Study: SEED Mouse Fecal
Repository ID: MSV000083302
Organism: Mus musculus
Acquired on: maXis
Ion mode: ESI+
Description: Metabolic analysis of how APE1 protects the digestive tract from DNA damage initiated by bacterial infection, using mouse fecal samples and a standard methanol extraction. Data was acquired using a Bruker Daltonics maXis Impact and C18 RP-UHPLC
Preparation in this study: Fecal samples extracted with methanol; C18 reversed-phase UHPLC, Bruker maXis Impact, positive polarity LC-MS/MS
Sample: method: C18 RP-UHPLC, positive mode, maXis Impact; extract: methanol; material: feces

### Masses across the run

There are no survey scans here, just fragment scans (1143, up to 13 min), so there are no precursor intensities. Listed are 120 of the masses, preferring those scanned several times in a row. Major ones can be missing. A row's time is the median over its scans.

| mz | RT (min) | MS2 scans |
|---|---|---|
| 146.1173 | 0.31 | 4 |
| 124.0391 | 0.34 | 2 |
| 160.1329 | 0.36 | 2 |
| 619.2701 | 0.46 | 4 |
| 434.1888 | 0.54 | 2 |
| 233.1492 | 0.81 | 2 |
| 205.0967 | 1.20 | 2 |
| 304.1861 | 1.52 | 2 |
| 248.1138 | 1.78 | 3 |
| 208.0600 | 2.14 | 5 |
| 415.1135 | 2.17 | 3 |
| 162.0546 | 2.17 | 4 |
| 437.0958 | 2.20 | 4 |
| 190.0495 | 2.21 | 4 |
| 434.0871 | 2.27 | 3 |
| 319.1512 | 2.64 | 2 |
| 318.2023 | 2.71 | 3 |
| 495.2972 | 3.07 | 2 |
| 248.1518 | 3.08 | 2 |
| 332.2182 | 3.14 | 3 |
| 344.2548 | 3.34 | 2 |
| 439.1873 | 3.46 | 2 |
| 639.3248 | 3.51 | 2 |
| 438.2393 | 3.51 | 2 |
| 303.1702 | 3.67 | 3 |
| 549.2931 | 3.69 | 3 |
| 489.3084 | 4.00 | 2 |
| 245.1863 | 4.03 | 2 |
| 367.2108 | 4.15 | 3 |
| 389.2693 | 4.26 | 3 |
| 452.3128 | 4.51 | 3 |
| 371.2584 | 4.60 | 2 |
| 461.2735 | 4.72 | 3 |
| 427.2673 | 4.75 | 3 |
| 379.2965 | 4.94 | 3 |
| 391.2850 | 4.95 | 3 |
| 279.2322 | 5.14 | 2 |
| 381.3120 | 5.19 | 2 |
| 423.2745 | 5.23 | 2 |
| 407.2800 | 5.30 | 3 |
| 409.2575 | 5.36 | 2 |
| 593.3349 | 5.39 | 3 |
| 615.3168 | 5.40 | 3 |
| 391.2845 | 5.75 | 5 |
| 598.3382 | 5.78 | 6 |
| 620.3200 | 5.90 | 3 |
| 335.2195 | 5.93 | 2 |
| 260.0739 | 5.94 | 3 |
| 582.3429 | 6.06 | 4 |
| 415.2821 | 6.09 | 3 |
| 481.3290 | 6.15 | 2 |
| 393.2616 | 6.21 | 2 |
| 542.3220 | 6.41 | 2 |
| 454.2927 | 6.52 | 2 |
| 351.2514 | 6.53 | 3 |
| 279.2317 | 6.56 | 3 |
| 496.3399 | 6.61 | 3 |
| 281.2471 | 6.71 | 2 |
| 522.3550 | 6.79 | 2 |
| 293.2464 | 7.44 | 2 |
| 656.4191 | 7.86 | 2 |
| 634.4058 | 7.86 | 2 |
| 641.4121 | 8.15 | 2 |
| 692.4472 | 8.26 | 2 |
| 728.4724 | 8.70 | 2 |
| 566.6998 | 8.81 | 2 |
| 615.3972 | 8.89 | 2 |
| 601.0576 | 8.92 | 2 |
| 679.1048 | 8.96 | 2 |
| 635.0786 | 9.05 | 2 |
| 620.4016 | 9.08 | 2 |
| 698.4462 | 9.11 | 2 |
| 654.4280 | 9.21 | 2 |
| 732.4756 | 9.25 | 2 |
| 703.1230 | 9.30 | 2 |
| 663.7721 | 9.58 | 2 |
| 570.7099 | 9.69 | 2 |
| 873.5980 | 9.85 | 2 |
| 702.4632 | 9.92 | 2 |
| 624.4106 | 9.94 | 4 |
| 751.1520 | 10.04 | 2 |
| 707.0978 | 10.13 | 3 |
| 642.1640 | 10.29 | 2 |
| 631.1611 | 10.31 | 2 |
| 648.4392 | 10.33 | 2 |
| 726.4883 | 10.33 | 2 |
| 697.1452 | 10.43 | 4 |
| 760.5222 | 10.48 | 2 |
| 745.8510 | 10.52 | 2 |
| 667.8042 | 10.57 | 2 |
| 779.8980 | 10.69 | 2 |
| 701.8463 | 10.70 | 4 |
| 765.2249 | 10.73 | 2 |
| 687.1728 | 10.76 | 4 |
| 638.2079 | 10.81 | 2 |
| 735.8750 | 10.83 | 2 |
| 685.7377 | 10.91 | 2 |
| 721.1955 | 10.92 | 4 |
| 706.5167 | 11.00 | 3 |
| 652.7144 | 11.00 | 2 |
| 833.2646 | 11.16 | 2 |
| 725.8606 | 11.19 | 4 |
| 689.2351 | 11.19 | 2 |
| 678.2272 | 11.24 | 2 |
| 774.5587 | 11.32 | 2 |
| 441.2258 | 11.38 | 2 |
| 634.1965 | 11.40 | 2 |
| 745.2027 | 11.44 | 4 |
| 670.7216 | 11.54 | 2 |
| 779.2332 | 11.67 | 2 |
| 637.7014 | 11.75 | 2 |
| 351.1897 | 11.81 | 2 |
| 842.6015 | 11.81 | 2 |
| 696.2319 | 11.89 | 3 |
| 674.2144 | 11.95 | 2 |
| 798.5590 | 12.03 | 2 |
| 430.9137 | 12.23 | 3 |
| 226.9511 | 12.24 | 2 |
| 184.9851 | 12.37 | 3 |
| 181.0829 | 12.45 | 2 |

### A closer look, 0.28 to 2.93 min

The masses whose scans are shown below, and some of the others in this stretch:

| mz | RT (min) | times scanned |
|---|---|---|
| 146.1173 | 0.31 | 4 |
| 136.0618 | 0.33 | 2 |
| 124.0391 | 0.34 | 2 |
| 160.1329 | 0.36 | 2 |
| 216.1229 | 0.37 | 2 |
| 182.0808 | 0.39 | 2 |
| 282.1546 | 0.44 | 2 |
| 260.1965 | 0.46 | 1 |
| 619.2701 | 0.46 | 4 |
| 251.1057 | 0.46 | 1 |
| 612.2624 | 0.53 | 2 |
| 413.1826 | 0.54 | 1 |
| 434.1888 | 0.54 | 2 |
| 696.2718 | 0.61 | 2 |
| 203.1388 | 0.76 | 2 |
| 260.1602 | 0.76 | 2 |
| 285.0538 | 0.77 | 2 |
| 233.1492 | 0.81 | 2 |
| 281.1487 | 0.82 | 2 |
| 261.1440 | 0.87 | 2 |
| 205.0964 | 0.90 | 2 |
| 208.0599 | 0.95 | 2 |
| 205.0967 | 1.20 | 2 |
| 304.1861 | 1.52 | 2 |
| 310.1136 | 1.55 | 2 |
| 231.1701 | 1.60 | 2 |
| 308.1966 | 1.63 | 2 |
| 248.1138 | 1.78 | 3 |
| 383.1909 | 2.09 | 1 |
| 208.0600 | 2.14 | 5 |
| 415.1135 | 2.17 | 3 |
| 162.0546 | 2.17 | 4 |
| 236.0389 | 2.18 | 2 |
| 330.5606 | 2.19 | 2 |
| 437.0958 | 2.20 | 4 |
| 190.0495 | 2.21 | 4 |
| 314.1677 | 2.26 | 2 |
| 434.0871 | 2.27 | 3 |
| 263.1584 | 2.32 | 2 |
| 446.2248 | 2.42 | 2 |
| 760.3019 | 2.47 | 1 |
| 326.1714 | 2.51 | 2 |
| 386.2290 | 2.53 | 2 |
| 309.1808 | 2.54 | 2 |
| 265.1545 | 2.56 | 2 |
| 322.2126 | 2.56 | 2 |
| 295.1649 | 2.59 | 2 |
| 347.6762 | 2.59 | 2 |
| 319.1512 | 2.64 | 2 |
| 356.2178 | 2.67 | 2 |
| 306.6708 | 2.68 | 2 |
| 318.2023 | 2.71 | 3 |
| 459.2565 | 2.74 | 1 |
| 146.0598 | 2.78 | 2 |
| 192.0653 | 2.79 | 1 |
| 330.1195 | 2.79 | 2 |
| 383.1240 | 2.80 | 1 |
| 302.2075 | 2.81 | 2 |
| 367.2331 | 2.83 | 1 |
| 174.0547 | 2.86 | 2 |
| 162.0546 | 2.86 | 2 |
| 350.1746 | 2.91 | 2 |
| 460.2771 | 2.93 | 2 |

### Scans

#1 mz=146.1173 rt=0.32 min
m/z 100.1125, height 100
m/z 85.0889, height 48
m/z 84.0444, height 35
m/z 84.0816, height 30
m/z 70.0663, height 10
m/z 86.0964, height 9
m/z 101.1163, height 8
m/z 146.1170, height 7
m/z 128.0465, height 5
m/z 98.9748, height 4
Composition C7H16NO2+; not identified further.
Peak assignments: 84.0444 C4H6NO+ | 84.0816 C5H10N+ (loss of C2H6O2) | 86.0964 C5H12N+ (loss of C2H4O2) | 100.1125 C6H14N+ (loss of CH2O2) | 146.1170 C7H16NO2+ precursor

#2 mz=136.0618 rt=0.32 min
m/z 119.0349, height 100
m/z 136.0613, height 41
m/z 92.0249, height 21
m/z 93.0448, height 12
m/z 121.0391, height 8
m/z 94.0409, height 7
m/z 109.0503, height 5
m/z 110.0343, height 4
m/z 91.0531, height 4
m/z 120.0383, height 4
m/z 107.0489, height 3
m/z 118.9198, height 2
Composition C5H6N5+; not identified further.
Peak assignments: 92.0249 C4H2N3+ (loss of CH4N2) | 94.0409 C4H4N3+ (loss of CH2N2) | 109.0503 C4H5N4+ (loss of HCN) | 119.0349 C5H3N4+ (loss of NH3) | 136.0613 C5H6N5+ precursor

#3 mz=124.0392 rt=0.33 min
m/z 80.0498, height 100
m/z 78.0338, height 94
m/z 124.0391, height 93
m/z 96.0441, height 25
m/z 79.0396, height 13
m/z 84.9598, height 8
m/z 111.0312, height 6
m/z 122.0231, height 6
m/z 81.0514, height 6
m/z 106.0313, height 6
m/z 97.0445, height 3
[M+H]+, C6H5NO2, O=C(O)c1cccnc1, nicotinic acid [level 2].
Peak assignments: 78.0338 C5H4N+ (loss of CH2O2) | 80.0498 C5H6N+ (loss of CO2) | 96.0441 C5H6NO+ (loss of CO) | 124.0391 C6H6NO2+ precursor

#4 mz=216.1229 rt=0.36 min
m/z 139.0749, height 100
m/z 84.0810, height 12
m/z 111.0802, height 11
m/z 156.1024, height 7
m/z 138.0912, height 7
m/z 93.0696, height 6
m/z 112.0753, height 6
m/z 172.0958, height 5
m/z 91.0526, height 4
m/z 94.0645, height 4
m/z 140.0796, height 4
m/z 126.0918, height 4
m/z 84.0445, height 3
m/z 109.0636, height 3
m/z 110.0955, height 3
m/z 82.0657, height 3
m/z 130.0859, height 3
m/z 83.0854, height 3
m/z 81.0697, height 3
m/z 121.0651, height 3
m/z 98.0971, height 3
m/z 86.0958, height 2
Composition C10H18NO4+; not identified further.
Peak assignments: 84.0810 C5H10N+ | 93.0696 C7H9+ | 94.0645 C6H8N+ | 111.0802 C7H11O+ | 112.0753 C6H10NO+ | 138.0912 C8H12NO+ (loss of C2H6O3) | 139.0749 C8H11O2+ (loss of C2H7NO2) | 156.1024 C8H14NO2+ (loss of C2H4O2) | 172.0958 C8H14NO3+ (loss of C2H4O)

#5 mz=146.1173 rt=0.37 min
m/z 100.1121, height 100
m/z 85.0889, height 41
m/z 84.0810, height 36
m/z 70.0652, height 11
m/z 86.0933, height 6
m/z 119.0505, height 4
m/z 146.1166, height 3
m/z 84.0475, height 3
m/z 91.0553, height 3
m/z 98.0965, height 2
Composition C7H16NO2+; not identified further.
Peak assignments: 70.0652 C4H8N+ (loss of C3H8O2) | 84.0810 C5H10N+ (loss of C2H6O2) | 100.1121 C6H14N+ (loss of CH2O2) | 146.1166 C7H16NO2+ precursor

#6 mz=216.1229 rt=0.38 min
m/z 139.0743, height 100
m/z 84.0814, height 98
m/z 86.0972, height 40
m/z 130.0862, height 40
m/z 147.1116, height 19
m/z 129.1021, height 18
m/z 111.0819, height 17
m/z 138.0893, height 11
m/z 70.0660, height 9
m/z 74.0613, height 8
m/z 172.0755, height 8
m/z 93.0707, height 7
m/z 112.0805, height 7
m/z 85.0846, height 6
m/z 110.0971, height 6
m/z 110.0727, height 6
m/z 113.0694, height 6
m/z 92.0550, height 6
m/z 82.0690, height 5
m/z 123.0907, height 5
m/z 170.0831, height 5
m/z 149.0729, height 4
Composition C10H18NO4+; not identified further.
Peak assignments: 70.0660 C4H8N+ | 84.0814 C5H10N+ | 86.0972 C5H12N+ | 93.0707 C7H9+ | 110.0971 C7H12N+ | 130.0862 C6H12NO2+ (loss of C4H6O2) | 139.0743 C8H11O2+ (loss of C2H7NO2)

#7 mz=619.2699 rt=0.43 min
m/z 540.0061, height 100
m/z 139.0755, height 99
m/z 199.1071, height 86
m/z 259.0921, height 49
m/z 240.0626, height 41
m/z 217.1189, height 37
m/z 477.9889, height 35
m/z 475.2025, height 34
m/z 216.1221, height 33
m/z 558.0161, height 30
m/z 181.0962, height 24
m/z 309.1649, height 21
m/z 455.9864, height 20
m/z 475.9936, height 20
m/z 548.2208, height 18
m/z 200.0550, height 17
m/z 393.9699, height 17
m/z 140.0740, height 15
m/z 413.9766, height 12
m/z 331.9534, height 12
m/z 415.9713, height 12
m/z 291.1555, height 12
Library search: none. Formula: undetermined.

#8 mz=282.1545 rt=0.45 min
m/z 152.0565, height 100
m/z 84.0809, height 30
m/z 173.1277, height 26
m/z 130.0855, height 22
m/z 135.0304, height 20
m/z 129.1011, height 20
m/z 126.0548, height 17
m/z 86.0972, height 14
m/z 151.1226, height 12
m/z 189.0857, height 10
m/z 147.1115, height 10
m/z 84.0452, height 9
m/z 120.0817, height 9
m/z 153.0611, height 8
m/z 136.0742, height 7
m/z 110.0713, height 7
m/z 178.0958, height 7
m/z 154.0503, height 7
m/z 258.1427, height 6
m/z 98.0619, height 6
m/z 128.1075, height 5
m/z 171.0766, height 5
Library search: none. Formula: undetermined. Low-mass fragments fit 151.1226 C9H15N2+, 128.1075 C7H14NO+, 120.0817 C8H10N+, 86.0972 C5H12N+, 84.0809 C5H10N+, 84.0452 C4H6NO+. Commonly read as 84.0809 (lysine or pipecolate immonium), though other structures fit.

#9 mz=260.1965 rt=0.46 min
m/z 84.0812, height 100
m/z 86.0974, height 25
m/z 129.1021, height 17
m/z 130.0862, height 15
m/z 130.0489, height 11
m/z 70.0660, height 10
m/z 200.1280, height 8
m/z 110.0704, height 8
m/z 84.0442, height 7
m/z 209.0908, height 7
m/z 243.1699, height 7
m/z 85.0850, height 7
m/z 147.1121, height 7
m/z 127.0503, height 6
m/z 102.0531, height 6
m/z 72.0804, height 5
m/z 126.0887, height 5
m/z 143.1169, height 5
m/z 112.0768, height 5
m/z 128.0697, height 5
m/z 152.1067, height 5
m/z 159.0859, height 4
Likely formula C12H25N3O3 ([M+H]+, ion C12H26N3O3+). Likely class: Carboxylic acids and derivatives.
Peak assignments: 70.0660 C4H8N+ | 72.0804 C4H10N+ | 84.0442 C4H6NO+ | 84.0812 C5H10N+ | 86.0974 C5H12N+ | 110.0704 C5H8N3+ | 127.0503 C5H7N2O2+ | 128.0697 C6H10NO2+ | 129.1021 C6H13N2O+ | 130.0489 C5H8NO3+ | 130.0862 C6H12NO2+ | 143.1169 C7H15N2O+ | 147.1121 C6H15N2O2+ | 152.1067 C9H14NO+ | 200.1280 C10H18NO3+ (loss of C2H8N2) | 243.1699 C12H23N2O3+ (loss of NH3)
Possible structures for C12H25N3O3 [M+H]+ (probability): H-Lys-Leu-OH, CC(C)CC(NC(=O)C(N)CCCCN)C(=O)O 6% | Lysyl-Isoleucine, CCC(C)C(NC(=O)C(N)CCCCN)C(=O)O 4% | none of these 90%

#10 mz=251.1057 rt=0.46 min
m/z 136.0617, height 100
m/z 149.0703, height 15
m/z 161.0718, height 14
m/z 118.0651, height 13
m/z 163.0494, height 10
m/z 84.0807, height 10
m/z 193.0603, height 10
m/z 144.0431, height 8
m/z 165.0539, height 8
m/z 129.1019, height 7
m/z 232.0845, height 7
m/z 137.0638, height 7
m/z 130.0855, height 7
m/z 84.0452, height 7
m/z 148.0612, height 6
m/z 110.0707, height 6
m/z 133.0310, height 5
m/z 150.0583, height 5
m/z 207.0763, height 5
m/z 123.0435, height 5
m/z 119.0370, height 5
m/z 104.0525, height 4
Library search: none. Formula: undetermined. Low-mass fragments fit 118.0651 C8H8N+, 110.0707 C5H8N3+, 84.0807 C5H10N+, 84.0452 C4H6NO+.

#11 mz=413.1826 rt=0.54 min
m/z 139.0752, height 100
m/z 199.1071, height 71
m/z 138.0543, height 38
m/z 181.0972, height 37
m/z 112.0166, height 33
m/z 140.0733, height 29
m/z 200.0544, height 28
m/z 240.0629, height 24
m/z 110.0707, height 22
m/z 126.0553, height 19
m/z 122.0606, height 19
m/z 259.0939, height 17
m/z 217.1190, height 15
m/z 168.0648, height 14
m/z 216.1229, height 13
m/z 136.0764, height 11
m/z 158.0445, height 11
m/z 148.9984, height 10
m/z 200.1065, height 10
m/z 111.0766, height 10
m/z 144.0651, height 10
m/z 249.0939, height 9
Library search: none. Formula: undetermined. Low-mass fragments fit 144.0651 C6H10NO3+, 136.0764 C8H10NO+, 126.0553 C6H8NO2+, 122.0606 C7H8NO+, 110.0707 C5H8N3+. Commonly read as 110.0707 (histidine immonium), though other structures fit.

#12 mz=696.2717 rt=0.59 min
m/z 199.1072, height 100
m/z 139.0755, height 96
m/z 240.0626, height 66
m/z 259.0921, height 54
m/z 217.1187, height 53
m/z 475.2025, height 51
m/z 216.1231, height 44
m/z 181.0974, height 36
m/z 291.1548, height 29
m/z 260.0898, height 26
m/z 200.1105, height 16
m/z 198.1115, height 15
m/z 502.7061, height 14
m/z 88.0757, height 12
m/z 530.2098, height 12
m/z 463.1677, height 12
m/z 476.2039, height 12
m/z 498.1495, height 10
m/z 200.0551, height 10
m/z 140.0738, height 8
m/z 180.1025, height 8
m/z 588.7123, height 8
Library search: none. Formula: undetermined. Low-mass fragments fit 88.0757 C4H10NO+.

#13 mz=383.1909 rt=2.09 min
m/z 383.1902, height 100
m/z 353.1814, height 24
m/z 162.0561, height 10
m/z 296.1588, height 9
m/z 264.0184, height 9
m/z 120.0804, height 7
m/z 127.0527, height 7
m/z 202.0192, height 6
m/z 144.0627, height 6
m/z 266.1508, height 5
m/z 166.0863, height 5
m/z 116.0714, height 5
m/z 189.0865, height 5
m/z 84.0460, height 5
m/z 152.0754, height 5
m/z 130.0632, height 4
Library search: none. Formula: undetermined. Neutral losses: CH2O to 353.1814. Low-mass fragments fit 120.0804 C8H10N+, 116.0714 C5H10NO2+. Commonly read as 120.0804 (phenylalanine immonium), though other structures fit.

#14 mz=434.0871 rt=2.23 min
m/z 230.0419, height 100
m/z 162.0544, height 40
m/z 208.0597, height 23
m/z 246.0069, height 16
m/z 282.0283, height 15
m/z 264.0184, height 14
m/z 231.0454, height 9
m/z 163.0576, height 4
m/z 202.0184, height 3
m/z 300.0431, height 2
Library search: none. Tentative formulas, best first: C15H20N3O10S+, score 0.30.

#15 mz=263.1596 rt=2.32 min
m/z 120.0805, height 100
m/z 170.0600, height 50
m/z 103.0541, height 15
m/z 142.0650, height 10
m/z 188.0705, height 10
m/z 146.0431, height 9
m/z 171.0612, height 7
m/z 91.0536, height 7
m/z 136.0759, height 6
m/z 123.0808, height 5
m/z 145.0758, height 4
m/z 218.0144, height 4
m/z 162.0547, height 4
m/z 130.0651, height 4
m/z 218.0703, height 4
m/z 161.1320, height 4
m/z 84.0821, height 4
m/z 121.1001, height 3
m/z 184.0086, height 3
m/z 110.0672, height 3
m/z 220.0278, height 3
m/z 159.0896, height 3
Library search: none. Formula: undetermined.

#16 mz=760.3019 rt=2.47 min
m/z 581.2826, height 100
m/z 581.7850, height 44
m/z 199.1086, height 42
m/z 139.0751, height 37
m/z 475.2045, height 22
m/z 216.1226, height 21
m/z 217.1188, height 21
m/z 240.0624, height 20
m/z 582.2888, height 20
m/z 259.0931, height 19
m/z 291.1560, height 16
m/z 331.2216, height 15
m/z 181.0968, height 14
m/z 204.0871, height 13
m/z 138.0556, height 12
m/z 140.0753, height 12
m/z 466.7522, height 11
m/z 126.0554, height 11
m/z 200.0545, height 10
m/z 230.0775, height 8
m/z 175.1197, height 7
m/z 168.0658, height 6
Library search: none. Formula: undetermined. Low-mass fragments fit 168.0658 C8H10NO3+, 138.0556 C7H8NO2+, 126.0554 C6H8NO2+.

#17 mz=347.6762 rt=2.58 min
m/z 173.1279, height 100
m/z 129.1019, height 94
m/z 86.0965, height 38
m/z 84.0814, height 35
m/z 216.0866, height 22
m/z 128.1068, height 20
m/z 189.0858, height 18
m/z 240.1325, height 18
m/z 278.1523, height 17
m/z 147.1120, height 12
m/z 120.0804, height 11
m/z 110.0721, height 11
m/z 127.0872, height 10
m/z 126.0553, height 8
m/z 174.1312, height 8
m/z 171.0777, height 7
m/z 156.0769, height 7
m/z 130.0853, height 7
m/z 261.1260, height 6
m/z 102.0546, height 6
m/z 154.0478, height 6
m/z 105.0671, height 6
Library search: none. Formula: undetermined. Low-mass fragments fit 147.1120 C6H15N2O2+, 127.0872 C6H11N2O+, 126.0553 C6H8NO2+, 120.0804 C8H10N+, 102.0546 C4H8NO2+, 86.0965 C5H12N+, 84.0814 C5H10N+. Commonly read as 86.0965 (leucine or isoleucine immonium), 84.0814 (lysine or pipecolate immonium), though other structures fit.

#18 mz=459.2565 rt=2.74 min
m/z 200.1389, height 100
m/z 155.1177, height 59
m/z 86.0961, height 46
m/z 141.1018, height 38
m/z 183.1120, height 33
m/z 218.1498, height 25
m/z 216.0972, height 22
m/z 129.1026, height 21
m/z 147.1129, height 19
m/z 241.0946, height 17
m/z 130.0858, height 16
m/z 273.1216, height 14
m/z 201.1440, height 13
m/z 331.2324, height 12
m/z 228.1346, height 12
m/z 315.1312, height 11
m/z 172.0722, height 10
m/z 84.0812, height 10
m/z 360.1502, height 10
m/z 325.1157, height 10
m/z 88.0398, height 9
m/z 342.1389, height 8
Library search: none. Formula: undetermined. Low-mass fragments fit 129.1026 C6H13N2O+, 88.0398 C3H6NO2+, 86.0961 C5H12N+, 84.0812 C5H10N+. Commonly read as 86.0961 (leucine or isoleucine immonium), though other structures fit.

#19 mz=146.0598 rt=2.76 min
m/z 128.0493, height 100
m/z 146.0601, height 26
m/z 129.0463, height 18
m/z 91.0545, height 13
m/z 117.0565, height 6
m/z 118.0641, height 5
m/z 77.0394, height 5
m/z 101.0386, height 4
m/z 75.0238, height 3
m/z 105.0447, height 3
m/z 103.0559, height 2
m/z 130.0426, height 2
Composition C9H8NO+; not identified further. May be an in-source fragment.
Peak assignments: 77.0394 C6H5+ (loss of C3H3NO) | 91.0545 C7H7+ (loss of C2HNO) | 101.0386 C8H5+ (loss of CH3NO) | 118.0641 C8H8N+ (loss of CO) | 128.0493 C9H6N+ (loss of H2O) | 146.0601 C9H8NO+ precursor

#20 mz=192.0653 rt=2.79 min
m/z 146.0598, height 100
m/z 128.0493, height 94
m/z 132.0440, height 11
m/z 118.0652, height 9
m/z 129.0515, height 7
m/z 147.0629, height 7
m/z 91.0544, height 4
Level 2: (2-oxo-2,3-dihydro-1H-indol-3-yl)acetic acid | C10H9NO3 | [M+H]+ | O=C(O)CC1C(=O)Nc2ccccc21 The spectrum does not separate it from 2-oxo-1,2,3,4-tetrahydroquinoline-4-carboxylic acid (O=C1CC(C(=O)O)c2ccccc2N1).
Peak assignments: 91.0544 C7H7+ | 118.0652 C8H8N+ (loss of C2H2O3) | 128.0493 C9H6N+ (loss of CH2O2 + H2O) | 132.0440 C8H6NO+ (loss of C2H4O2) | 146.0598 C9H8NO+ (loss of CH2O2)

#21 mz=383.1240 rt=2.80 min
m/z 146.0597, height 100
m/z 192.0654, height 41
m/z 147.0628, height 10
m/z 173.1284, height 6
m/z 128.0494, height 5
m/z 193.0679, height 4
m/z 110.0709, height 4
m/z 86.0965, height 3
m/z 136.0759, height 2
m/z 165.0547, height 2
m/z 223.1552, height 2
Elutes with scan 20, and the two masses fit one molecule, C10H9NO3, as [M+H]+ there and [2M+H]+ here. So this ion is probably C20H19N2O6+.
Peak assignments: 128.0494 C9H6N+ | 146.0597 C9H8NO+ | 192.0654 C10H10NO3+

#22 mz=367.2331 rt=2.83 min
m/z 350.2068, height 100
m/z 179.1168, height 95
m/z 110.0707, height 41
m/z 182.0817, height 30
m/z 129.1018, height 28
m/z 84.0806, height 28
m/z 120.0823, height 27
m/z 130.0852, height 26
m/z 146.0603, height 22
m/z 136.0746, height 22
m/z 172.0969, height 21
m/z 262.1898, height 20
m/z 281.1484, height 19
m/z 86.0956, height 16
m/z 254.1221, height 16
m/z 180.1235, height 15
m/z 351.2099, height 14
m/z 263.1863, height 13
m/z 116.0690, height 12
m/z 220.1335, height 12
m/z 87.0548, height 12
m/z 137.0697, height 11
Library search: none. Tentative formulas, best first: C18H31N4O4+, score 0.90. Top candidate: [M+H]+ of C18H30N4O4. Assuming C18H31N4O4+: assigned product ions: 350.2068 C18H28N3O4+, 281.1484 C14H21N2O4+, 263.1863 C14H23N4O+, 262.1898 C15H24N3O+, 220.1335 C13H18NO2+, 182.0817 C9H12NO3+, 180.1235 C7H18NO4+, 179.1168 C10H15N2O+, 172.0969 C8H14NO3+, 146.0603 C9H8NO+, 137.0697 C7H9N2O+, 136.0746 C8H10NO+, 129.1018 C6H13N2O+, 110.0707 C5H8N3+, 87.0548 C3H7N2O+, 86.0956 C5H12N+, 84.0806 C5H10N+. Neutral losses: NH3 to 350.2068.

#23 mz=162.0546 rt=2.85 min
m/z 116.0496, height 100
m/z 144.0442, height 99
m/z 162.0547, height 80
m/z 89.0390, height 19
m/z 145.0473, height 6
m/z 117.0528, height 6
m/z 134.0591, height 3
Likely formula C9H7NO2 ([M+H]+, ion C9H8NO2+).
Peak assignments: 89.0390 C7H5+ (loss of C2H3NO2) | 116.0496 C8H6N+ (loss of CH2O2) | 144.0442 C9H6NO+ (loss of H2O) | 162.0547 C9H8NO2+ precursor
Possible structures for C9H7NO2 [M+H]+ (probability): 2,4-Quinolinediol, Oc1cc(O)c2ccccc2n1 11% | 2,8-Quinolinediol, O=c1ccc2cccc(O)c2[nH]1 6% | quinoline-2,6-diol, Oc1ccc2nc(O)ccc2c1 4% | 7-hydroxy-1H-quinolin-2-one, O=c1ccc2ccc(O)cc2[nH]1 4% | none of these 75%

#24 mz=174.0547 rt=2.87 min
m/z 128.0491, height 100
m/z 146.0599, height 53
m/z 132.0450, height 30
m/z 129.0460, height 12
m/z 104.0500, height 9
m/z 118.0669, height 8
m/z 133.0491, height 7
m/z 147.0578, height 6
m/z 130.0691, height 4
Appears at about the same time as scan 20, and together they fit one molecule, C10H9NO3, as [M+H]+ there and [M+H-H2O]+ here. That would make the ion C10H8NO2+.
Peak assignments: 104.0500 C7H6N+ (loss of C3H2O2) | 128.0491 C9H6N+ (loss of CH2O2) | 132.0450 C8H6NO+ (loss of C2H2O) | 146.0599 C9H8NO+ (loss of CO)

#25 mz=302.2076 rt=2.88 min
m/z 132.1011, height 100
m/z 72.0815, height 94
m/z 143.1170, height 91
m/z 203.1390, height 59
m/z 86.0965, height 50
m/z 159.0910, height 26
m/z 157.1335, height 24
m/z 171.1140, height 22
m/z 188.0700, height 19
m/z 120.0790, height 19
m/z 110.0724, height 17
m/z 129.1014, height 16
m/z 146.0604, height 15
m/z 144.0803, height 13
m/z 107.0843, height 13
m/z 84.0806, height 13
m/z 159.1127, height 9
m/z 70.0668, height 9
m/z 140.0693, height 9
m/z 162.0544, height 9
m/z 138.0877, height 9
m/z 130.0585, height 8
Likely formula C14H27N3O4 ([M+H]+, ion C14H28N3O4+).
Peak assignments: 72.0815 C4H10N+ | 84.0806 C5H10N+ | 86.0965 C5H12N+ | 129.1014 C6H13N2O+ | 132.1011 C6H14NO2+ | 138.0877 C3H12N3O3+ | 143.1170 C7H15N2O+ | 144.0803 C10H10N+ | 146.0604 C9H8NO+ | 157.1335 C8H17N2O+ | 159.0910 C10H11N2+ | 159.1127 C7H15N2O2+ | 162.0544 C9H8NO2+ | 203.1390 C9H19N2O3+ (loss of C5H9NO)

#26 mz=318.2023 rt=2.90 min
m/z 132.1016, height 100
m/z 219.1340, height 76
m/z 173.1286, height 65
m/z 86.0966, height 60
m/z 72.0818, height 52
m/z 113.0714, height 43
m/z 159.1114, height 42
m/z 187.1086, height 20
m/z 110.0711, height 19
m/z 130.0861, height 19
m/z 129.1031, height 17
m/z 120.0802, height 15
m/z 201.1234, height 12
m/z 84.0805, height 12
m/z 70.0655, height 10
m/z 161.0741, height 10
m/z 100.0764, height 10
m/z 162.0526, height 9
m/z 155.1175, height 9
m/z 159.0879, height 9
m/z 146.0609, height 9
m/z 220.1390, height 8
Likely formula C14H27N3O5 ([M+H]+, ion C14H28N3O5+).
Peak assignments: 70.0655 C4H8N+ | 84.0805 C5H10N+ | 86.0966 C5H12N+ | 100.0764 C5H10NO+ | 110.0711 C5H8N3+ | 113.0714 C5H9N2O+ | 120.0802 C8H10N+ | 129.1031 C6H13N2O+ | 130.0861 C6H12NO2+ | 132.1016 C6H14NO2+ | 146.0609 C9H8NO+ | 155.1175 C8H15N2O+ | 173.1286 C8H17N2O2+ | 187.1086 C8H15N2O3+ | 201.1234 C9H17N2O3+ | 219.1340 C9H19N2O4+ (loss of C5H9NO)

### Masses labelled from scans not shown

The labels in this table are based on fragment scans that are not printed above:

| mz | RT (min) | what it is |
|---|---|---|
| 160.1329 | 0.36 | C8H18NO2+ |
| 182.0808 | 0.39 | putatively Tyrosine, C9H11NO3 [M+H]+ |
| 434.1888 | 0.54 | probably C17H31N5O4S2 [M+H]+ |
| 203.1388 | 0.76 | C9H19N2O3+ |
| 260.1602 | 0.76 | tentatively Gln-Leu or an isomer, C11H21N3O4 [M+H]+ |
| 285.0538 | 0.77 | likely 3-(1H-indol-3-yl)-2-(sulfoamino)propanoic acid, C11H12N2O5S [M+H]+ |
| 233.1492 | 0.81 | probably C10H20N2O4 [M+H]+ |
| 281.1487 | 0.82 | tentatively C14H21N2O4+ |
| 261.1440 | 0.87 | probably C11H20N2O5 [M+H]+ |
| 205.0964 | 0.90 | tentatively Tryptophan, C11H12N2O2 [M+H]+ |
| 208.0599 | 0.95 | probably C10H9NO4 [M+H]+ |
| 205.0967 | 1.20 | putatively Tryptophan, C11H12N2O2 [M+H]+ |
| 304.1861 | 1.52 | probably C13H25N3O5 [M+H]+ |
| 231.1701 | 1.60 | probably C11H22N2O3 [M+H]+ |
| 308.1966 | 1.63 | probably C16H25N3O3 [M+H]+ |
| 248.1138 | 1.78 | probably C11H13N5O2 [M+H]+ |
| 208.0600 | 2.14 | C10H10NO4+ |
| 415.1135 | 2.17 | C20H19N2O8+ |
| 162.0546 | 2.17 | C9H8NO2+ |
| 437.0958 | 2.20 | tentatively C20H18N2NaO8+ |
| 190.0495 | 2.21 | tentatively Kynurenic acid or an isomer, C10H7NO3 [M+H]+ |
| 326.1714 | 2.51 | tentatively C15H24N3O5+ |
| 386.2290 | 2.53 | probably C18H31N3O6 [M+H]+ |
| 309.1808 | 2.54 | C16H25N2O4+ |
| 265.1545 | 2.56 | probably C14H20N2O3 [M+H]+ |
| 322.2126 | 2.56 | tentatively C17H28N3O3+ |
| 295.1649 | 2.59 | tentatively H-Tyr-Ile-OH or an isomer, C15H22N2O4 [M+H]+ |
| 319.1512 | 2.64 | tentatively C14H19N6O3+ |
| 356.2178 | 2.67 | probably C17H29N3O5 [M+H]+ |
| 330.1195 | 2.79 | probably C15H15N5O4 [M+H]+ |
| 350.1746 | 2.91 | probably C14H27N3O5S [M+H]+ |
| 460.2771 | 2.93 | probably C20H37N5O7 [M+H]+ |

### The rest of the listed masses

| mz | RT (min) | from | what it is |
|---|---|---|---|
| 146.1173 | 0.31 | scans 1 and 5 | C7H16NO2+ |
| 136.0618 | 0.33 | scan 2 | C5H6N5+ |
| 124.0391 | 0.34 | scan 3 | putatively nicotinic acid, C6H5NO2 [M+H]+ |
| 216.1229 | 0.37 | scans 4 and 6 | C10H18NO4+ |
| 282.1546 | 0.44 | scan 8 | not assigned |
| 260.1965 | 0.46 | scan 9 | probably C12H25N3O3 [M+H]+ |
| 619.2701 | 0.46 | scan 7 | not assigned |
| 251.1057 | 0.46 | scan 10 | not assigned |
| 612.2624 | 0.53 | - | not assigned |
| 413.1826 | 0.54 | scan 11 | not assigned |
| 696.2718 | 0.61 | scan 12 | not assigned |
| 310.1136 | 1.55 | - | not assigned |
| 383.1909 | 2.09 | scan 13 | not assigned |
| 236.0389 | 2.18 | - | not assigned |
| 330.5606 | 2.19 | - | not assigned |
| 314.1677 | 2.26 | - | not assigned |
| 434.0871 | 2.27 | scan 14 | not assigned |
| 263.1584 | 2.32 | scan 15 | not assigned |
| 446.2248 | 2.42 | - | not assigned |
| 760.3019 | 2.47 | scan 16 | not assigned |
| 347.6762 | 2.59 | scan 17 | not assigned |
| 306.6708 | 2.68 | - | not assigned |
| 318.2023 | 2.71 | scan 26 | probably C14H27N3O5 [M+H]+ |
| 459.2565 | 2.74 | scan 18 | not assigned |
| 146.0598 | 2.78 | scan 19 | C9H8NO+ |
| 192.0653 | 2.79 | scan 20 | putatively (2-oxo-2,3-dihydro-1H-indol-3-yl)acetic acid or an isomer, C10H9NO3 [M+H]+ |
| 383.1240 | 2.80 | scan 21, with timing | probably [2M+H]+ of the molecule that gives 192.0653 (putatively (2-oxo-2,3-dihydro-1H-indol-3-yl)acetic acid or an isomer) |
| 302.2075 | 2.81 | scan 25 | probably C14H27N3O4 [M+H]+ |
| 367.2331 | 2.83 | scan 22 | not assigned |
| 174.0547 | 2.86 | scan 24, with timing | probably [M+H-H2O]+ of the molecule that gives 192.0653 (putatively (2-oxo-2,3-dihydro-1H-indol-3-yl)acetic acid or an isomer) |
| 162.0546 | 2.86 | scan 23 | probably C9H7NO2 [M+H]+ |

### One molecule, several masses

- At 2.79 min, 3 masses probably come from one molecule, putatively (2-oxo-2,3-dihydro-1H-indol-3-yl)acetic acid or an isomer (C10H9NO3): 192.0653 [M+H]+, 174.0547 [M+H-H2O]+ and 383.1240 [2M+H]+.